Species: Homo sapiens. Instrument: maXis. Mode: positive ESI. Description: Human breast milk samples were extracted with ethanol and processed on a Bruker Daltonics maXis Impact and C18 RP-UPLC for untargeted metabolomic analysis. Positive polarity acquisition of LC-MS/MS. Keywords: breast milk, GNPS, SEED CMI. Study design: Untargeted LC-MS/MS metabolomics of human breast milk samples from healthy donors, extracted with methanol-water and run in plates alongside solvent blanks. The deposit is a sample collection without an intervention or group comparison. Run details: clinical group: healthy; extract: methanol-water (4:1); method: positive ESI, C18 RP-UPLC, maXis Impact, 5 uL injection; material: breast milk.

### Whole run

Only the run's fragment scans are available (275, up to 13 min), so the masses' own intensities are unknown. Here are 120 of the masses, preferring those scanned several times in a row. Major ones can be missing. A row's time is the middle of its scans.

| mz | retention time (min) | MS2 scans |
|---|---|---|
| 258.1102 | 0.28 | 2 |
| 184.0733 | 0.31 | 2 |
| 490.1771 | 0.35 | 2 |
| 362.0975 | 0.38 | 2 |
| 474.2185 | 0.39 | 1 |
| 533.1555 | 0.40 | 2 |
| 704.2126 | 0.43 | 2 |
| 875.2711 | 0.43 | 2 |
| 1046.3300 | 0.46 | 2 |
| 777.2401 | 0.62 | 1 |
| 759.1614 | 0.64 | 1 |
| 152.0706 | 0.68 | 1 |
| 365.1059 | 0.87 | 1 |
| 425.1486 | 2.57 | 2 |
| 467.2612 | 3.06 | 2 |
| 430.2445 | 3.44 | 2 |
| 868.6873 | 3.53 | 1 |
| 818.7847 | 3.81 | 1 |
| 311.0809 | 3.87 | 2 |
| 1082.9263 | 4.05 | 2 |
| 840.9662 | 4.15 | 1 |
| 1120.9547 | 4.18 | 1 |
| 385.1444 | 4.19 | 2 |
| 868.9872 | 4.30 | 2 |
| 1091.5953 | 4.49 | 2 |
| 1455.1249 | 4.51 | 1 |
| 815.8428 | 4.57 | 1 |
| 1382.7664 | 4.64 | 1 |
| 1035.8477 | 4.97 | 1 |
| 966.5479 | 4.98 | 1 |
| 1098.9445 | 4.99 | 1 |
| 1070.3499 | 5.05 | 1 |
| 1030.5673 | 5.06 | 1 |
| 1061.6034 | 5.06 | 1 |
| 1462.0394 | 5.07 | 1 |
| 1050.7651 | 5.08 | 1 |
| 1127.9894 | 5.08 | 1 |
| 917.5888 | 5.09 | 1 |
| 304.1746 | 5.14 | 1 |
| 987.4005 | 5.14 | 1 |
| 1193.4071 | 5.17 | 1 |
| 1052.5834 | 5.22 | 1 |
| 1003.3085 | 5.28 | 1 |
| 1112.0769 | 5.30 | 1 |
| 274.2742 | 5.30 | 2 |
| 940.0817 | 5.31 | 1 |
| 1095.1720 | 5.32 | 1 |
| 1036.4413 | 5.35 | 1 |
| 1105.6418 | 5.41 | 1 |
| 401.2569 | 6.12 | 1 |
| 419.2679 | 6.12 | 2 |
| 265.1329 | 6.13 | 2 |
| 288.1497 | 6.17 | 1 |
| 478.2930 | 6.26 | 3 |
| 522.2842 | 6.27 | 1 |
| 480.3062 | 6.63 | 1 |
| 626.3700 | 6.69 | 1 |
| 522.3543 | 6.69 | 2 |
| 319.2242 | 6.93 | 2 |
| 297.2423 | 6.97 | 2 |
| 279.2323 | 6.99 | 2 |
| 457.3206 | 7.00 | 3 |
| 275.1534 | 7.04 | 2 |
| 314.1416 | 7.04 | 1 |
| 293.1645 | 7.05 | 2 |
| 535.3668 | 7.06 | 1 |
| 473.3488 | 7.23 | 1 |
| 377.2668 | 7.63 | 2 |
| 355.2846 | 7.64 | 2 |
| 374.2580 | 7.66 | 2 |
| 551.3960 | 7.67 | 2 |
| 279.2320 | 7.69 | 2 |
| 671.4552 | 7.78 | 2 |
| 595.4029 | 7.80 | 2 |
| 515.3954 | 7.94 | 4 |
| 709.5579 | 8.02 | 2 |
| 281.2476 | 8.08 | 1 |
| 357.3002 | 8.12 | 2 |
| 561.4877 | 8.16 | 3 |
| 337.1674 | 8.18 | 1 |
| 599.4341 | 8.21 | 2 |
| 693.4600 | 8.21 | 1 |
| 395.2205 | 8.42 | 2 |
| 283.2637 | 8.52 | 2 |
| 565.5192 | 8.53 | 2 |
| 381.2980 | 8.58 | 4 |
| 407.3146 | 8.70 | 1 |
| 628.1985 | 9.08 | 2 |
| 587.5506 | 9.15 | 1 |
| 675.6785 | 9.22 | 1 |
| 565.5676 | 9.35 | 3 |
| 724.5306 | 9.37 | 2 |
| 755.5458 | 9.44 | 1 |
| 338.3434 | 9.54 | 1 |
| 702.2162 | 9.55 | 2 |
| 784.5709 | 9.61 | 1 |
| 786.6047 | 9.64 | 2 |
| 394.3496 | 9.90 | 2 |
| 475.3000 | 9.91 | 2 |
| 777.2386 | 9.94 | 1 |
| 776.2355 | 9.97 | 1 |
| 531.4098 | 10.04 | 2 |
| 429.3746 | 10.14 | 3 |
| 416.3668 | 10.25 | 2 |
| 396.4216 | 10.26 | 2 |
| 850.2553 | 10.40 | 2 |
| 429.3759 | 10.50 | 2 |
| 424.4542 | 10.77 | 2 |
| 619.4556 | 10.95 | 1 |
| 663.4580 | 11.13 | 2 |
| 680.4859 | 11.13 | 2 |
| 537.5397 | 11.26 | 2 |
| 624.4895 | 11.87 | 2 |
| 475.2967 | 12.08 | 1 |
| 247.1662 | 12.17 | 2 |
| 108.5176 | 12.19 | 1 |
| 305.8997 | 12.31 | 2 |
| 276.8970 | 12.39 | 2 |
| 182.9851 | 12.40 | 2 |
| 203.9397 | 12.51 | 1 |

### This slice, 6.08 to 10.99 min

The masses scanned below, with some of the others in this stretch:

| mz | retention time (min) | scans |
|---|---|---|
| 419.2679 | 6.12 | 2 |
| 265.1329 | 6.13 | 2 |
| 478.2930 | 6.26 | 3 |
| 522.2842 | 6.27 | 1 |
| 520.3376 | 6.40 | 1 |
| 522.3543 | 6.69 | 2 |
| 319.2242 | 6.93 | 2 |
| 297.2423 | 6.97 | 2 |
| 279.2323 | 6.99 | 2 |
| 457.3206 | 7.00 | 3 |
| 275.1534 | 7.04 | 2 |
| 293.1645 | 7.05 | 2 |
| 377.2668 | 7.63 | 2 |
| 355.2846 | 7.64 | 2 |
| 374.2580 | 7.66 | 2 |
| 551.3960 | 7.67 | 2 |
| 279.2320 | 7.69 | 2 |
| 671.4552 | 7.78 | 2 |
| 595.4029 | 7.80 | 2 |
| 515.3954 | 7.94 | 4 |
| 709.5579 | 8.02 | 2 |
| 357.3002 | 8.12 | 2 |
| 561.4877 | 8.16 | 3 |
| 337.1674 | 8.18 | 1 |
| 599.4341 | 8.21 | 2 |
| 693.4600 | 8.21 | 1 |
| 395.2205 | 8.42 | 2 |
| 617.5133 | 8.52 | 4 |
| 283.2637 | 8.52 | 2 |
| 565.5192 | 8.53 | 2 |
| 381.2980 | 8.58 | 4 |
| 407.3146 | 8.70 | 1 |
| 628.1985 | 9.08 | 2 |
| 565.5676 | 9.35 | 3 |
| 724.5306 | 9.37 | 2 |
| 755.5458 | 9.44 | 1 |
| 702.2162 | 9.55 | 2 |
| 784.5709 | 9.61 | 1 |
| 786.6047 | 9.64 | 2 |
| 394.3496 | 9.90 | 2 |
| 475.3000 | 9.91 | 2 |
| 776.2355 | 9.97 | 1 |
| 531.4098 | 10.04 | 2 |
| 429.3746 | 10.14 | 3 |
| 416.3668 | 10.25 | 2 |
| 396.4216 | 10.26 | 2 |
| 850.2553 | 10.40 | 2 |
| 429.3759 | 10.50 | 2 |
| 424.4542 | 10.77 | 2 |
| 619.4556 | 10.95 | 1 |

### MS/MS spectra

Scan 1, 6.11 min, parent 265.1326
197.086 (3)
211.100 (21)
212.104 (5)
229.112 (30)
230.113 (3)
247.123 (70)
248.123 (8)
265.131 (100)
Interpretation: Precursor loses H2O to 247.123, 2 H2O to 229.112, 3 H2O to 211.100.

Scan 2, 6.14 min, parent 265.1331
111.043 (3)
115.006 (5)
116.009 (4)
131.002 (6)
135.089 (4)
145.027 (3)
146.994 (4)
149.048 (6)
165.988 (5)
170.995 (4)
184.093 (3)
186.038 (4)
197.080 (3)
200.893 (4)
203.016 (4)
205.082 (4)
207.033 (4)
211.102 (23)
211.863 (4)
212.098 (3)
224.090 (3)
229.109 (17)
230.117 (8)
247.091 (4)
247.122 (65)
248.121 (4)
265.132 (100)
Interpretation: Precursor loses H2O to 247.122, 3 H2O to 211.102.

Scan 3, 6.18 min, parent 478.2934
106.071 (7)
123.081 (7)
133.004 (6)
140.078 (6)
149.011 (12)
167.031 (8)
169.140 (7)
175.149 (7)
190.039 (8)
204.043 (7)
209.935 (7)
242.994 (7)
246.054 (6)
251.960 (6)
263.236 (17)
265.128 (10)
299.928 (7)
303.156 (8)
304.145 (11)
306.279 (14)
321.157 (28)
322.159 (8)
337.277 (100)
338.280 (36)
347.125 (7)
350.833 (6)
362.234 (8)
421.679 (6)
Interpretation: Ion formula C23H45NO7P+; adduct and structure open.

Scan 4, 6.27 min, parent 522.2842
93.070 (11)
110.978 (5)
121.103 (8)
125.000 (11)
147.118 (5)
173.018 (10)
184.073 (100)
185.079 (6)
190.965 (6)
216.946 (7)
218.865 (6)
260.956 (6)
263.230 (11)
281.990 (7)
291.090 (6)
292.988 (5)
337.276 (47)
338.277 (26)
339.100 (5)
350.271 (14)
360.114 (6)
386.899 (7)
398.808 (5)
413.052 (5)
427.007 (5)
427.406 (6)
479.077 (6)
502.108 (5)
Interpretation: Best ion formula, uncertain: C24H45NO9P+. This scan alone may not settle the call. Estimated probability 0.78.
Annotated peaks: m/z 93.070 C7H9+; m/z 125.000 C2H6O4P+; m/z 184.073 C5H15NO4P+

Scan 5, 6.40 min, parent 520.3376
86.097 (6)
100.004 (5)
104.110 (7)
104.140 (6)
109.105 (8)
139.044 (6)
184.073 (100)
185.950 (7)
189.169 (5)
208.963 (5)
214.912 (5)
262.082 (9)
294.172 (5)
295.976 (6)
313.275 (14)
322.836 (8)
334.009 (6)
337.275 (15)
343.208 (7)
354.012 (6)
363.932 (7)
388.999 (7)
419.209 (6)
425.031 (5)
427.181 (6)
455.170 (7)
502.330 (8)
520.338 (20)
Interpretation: Best ion formula, uncertain: C26H51NO7P+. Estimated probability 0.59.
Annotated peaks: m/z 86.097 C5H12N+; m/z 100.004 C3H2NO3+; m/z 184.073 C5H15NO4P+; m/z 313.275 C19H37O3+; m/z 337.275 C21H37O3+; m/z 502.330 C26H49NO6P+ (H2O lost); m/z 520.338 C26H51NO7P+ (precursor)

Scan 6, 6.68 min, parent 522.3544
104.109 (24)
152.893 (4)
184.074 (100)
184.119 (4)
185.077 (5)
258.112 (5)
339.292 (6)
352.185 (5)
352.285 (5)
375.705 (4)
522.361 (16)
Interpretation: Ion formula C26H53NO7P+; adduct and structure open. This scan alone may not settle the call. Estimated probability 0.98.
Annotated peaks: m/z 184.074 C5H15NO4P+; m/z 352.285 C21H38NO3+; m/z 522.361 C26H53NO7P+ (precursor)

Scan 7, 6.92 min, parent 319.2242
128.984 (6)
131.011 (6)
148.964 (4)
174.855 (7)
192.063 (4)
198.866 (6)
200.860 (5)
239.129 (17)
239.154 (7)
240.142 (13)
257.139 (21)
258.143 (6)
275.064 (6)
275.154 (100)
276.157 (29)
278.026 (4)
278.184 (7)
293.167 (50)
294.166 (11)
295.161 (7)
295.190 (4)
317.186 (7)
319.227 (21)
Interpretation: Ion formula C18H32NaO3+; adduct and structure open. Another ion of the same compound would help confirm this. Much of the strong signal is not assigned to this ion.

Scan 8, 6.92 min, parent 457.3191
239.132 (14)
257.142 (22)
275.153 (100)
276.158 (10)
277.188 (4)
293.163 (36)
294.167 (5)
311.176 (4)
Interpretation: Candidate ion formulas, none certain: C24H46N2O4P+, score 0.59. If right, neutral C24H45N2O4P, [M+H]+. Under C24H46N2O4P+: peaks explained: 311.176 C17H28O3P+, 293.163 C12H26N2O4P+, 275.153 C12H24N2O3P+.

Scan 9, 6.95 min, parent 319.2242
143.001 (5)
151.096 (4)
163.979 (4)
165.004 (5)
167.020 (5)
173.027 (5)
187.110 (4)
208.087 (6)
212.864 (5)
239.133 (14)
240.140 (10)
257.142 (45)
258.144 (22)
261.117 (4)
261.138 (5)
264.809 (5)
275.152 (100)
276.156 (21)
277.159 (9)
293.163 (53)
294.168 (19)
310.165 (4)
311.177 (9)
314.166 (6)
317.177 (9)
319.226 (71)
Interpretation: Best ion formula, uncertain: C18H32NaO3+. Another ion of the same compound would help confirm this. Much of the strong signal is not assigned to this ion.

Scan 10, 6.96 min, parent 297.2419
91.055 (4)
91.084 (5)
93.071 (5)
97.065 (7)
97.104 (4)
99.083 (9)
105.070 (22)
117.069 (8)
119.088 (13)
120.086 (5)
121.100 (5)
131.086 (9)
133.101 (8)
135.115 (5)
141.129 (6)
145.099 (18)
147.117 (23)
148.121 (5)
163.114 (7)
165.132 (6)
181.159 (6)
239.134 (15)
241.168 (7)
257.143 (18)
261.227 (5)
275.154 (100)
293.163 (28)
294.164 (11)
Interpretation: Best ion formula, uncertain: C18H33O3+. Much of the strong signal is not assigned to this ion.

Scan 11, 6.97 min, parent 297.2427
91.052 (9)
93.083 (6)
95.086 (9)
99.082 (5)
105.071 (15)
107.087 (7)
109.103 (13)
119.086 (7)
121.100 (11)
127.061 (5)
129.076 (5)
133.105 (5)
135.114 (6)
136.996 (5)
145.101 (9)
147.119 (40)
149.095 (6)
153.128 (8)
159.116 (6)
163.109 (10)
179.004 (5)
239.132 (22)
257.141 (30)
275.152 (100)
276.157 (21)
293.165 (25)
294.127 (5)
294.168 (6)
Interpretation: Best ion formula, uncertain: C18H33O3+. Much of the strong signal is not assigned to this ion.

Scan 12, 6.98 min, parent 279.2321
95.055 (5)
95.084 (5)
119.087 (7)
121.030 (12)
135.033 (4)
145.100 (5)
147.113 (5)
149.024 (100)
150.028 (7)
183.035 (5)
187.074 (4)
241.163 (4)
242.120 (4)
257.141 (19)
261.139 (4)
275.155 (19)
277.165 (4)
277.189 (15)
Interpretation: Best ion formula, uncertain: C18H31O2+. This scan alone may not settle the call. Much of the strong signal is not assigned to this ion.

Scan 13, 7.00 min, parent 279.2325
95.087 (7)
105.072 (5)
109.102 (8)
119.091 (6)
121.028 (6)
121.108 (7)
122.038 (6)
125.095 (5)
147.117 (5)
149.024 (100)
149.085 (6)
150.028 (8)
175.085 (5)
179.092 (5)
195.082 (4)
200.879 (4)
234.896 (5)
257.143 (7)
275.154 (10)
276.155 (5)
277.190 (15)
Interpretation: Best ion formula, uncertain: C18H31O2+. This scan alone may not settle the call. Much of the strong signal is not assigned to this ion.

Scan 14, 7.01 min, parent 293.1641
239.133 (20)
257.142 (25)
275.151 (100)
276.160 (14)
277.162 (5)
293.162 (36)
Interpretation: Precursor loses 2 H2O to 257.142, 3 H2O to 239.133.

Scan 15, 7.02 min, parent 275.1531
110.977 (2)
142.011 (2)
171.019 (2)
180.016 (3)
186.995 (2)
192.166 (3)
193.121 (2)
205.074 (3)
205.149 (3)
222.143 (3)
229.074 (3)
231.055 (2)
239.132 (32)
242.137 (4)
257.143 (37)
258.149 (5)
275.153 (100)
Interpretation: Precursor loses H2O to 257.143, 2 H2O to 239.132.

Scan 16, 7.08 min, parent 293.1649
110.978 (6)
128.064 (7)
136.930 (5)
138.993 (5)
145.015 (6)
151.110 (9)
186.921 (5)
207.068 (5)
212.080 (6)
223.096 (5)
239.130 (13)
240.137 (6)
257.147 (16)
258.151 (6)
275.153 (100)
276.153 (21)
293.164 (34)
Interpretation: Candidate ion formulas, none certain: C19H21N2O+, score 0.98. If right, neutral C19H20N2O, [M+H]+. Under C19H21N2O+: assigned product ions: 275.153 C19H19N2+, 240.137 C16H18NO+.

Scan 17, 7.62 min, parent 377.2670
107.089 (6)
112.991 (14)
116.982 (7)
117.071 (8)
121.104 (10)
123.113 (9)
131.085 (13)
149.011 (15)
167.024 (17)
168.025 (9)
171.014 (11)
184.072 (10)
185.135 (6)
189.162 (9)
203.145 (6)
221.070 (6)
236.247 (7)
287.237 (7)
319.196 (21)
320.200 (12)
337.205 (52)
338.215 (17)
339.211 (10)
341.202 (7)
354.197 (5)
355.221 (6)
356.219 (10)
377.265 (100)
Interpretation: Best ion formula, uncertain: C21H38NaO4+. Another ion of the same compound would help confirm this. Much of the strong signal is not assigned to this ion.

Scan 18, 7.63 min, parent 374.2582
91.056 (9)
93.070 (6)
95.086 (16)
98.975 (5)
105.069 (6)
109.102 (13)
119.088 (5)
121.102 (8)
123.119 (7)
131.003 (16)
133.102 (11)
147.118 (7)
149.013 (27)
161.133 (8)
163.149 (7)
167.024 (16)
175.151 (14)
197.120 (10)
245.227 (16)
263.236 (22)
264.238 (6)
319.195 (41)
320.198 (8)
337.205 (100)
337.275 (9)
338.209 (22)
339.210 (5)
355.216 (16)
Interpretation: By mass alone: 163.149 C12H19+, 161.133 C12H17+, 133.102 C10H13+, 95.086 C7H11+, 93.070 C7H9+.

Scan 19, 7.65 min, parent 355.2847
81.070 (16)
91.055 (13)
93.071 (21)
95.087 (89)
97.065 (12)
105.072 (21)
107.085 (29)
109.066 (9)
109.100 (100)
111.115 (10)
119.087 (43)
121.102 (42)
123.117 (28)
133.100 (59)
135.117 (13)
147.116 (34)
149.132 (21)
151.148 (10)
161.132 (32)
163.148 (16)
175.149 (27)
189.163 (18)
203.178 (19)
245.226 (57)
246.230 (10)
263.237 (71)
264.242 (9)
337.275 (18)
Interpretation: C21H39O4+; most likely C21H38O4 as [M+H]+. No structure assigned. Estimated probability 0.92.
Annotated peaks: m/z 81.070 C6H9+; m/z 91.055 C7H7+; m/z 97.065 C6H9O+; m/z 107.085 C8H11+; m/z 109.066 C7H9O+; m/z 109.100 C8H13+; m/z 121.102 C9H13+; m/z 123.117 C9H15+; m/z 133.100 C10H13+; m/z 135.117 C10H15+; m/z 147.116 C11H15+; m/z 149.132 C11H17+; m/z 151.148 C11H19+; m/z 161.132 C12H17+; m/z 163.148 C12H19+; m/z 175.149 C13H19+; m/z 245.226 C18H29+; m/z 263.237 C18H31O+ (C3H8O3 lost); m/z 337.275 C21H37O3+ (H2O lost)

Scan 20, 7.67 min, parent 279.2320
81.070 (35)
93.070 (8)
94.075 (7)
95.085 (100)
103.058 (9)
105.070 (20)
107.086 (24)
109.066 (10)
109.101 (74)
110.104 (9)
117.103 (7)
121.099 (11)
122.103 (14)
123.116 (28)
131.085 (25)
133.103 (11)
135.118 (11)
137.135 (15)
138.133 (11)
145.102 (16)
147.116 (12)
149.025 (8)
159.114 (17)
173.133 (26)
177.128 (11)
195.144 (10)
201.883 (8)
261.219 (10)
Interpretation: Ion formula C18H31O2+; adduct and structure open. This scan alone may not settle the call. Estimated probability 0.98.
Annotated peaks: m/z 81.070 C6H9+; m/z 93.070 C7H9+; m/z 95.085 C7H11+; m/z 105.070 C8H9+; m/z 107.086 C8H11+; m/z 109.101 C8H13+; m/z 123.116 C9H15+; m/z 131.085 C10H11+; m/z 177.128 C12H17O+

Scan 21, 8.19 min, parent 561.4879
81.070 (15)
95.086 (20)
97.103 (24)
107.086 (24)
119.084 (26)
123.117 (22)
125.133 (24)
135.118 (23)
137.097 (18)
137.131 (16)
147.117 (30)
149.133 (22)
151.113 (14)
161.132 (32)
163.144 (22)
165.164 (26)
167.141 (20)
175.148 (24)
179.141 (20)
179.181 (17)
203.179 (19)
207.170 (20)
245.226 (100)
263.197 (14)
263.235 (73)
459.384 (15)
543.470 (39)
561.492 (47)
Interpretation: Ion formula C36H65O4+; adduct and structure open.

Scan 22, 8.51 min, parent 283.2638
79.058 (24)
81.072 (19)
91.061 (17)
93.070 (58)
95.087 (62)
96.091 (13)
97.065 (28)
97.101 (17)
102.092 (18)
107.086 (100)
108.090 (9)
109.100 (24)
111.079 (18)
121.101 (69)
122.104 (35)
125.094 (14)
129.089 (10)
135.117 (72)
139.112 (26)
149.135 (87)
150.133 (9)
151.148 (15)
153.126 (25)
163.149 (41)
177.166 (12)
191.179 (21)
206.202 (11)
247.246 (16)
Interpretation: Ion formula C18H35O2+; adduct and structure open. This scan alone may not settle the call.

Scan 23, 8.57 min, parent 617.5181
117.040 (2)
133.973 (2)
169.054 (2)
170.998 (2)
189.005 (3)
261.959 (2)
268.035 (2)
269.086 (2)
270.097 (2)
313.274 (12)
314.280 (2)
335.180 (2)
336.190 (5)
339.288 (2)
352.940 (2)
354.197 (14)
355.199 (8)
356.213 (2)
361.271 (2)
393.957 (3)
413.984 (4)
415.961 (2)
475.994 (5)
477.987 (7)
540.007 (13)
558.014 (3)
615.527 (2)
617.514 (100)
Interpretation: No confident match or formula.

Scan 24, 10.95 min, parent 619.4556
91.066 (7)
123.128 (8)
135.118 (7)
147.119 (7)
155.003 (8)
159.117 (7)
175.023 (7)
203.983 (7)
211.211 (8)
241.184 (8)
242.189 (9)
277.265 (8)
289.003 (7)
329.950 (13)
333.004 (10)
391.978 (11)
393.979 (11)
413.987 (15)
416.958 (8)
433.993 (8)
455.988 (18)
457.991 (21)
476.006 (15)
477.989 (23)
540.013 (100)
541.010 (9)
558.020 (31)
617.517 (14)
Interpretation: By mass alone: 159.117 C12H15+, 135.118 C10H15+.

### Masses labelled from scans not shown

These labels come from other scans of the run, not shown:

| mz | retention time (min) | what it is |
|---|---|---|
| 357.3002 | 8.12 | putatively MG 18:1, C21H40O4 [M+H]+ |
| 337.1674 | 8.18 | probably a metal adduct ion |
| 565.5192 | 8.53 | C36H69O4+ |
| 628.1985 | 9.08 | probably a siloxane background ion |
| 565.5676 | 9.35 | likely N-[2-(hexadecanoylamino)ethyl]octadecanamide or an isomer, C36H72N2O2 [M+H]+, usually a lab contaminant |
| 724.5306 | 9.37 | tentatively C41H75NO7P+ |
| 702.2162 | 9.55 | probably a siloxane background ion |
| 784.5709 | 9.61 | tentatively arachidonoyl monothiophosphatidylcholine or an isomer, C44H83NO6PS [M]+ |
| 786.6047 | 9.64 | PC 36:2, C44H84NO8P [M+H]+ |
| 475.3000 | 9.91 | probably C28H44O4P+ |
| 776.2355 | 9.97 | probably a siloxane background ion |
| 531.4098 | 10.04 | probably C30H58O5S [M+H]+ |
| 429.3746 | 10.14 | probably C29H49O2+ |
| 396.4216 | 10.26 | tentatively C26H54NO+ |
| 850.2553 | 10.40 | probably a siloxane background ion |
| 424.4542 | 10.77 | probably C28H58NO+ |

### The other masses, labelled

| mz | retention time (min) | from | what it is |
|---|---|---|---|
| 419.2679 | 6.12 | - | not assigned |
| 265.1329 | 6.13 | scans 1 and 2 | not assigned |
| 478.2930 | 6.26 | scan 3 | probably C23H45NO7P+ |
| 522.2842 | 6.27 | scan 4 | tentatively C24H45NO9P+ |
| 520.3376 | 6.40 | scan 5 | tentatively C26H51NO7P+ |
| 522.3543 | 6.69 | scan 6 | probably C26H53NO7P+ |
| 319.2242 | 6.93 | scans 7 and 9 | probably C18H32NaO3+ (the spectrum may be mixed) |
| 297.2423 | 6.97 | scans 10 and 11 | tentatively C18H33O3+ (the spectrum may be mixed) |
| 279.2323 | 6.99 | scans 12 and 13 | tentatively C18H31O2+ (the spectrum may be mixed) |
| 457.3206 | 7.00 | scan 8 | not assigned |
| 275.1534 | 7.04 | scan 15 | not assigned |
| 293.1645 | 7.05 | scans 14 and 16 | not assigned |
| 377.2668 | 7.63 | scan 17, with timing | probably [M+Na]+ of the molecule that gives 355.2846 (C21H38O4) |
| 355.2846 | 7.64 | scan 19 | probably C21H38O4 [M+H]+ |
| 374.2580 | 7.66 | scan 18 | not assigned |
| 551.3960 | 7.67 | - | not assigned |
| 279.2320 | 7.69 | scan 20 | probably C18H31O2+ |
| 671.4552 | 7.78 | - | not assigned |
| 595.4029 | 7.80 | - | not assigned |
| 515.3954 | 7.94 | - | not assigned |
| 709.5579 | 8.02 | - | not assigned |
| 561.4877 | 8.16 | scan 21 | probably C36H65O4+ |
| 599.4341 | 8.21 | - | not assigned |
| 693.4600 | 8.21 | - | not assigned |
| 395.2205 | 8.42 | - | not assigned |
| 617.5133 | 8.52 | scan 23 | not assigned |
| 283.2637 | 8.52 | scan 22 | probably C18H35O2+ |
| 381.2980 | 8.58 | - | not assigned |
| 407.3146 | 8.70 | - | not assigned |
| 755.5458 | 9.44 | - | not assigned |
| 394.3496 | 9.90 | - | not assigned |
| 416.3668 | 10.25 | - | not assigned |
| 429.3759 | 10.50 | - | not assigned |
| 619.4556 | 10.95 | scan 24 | not assigned |

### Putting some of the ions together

- At 7.64 min, 2 masses probably come from one molecule, C21H38O4: 355.2846 [M+H]+ and 377.2668 [M+Na]+.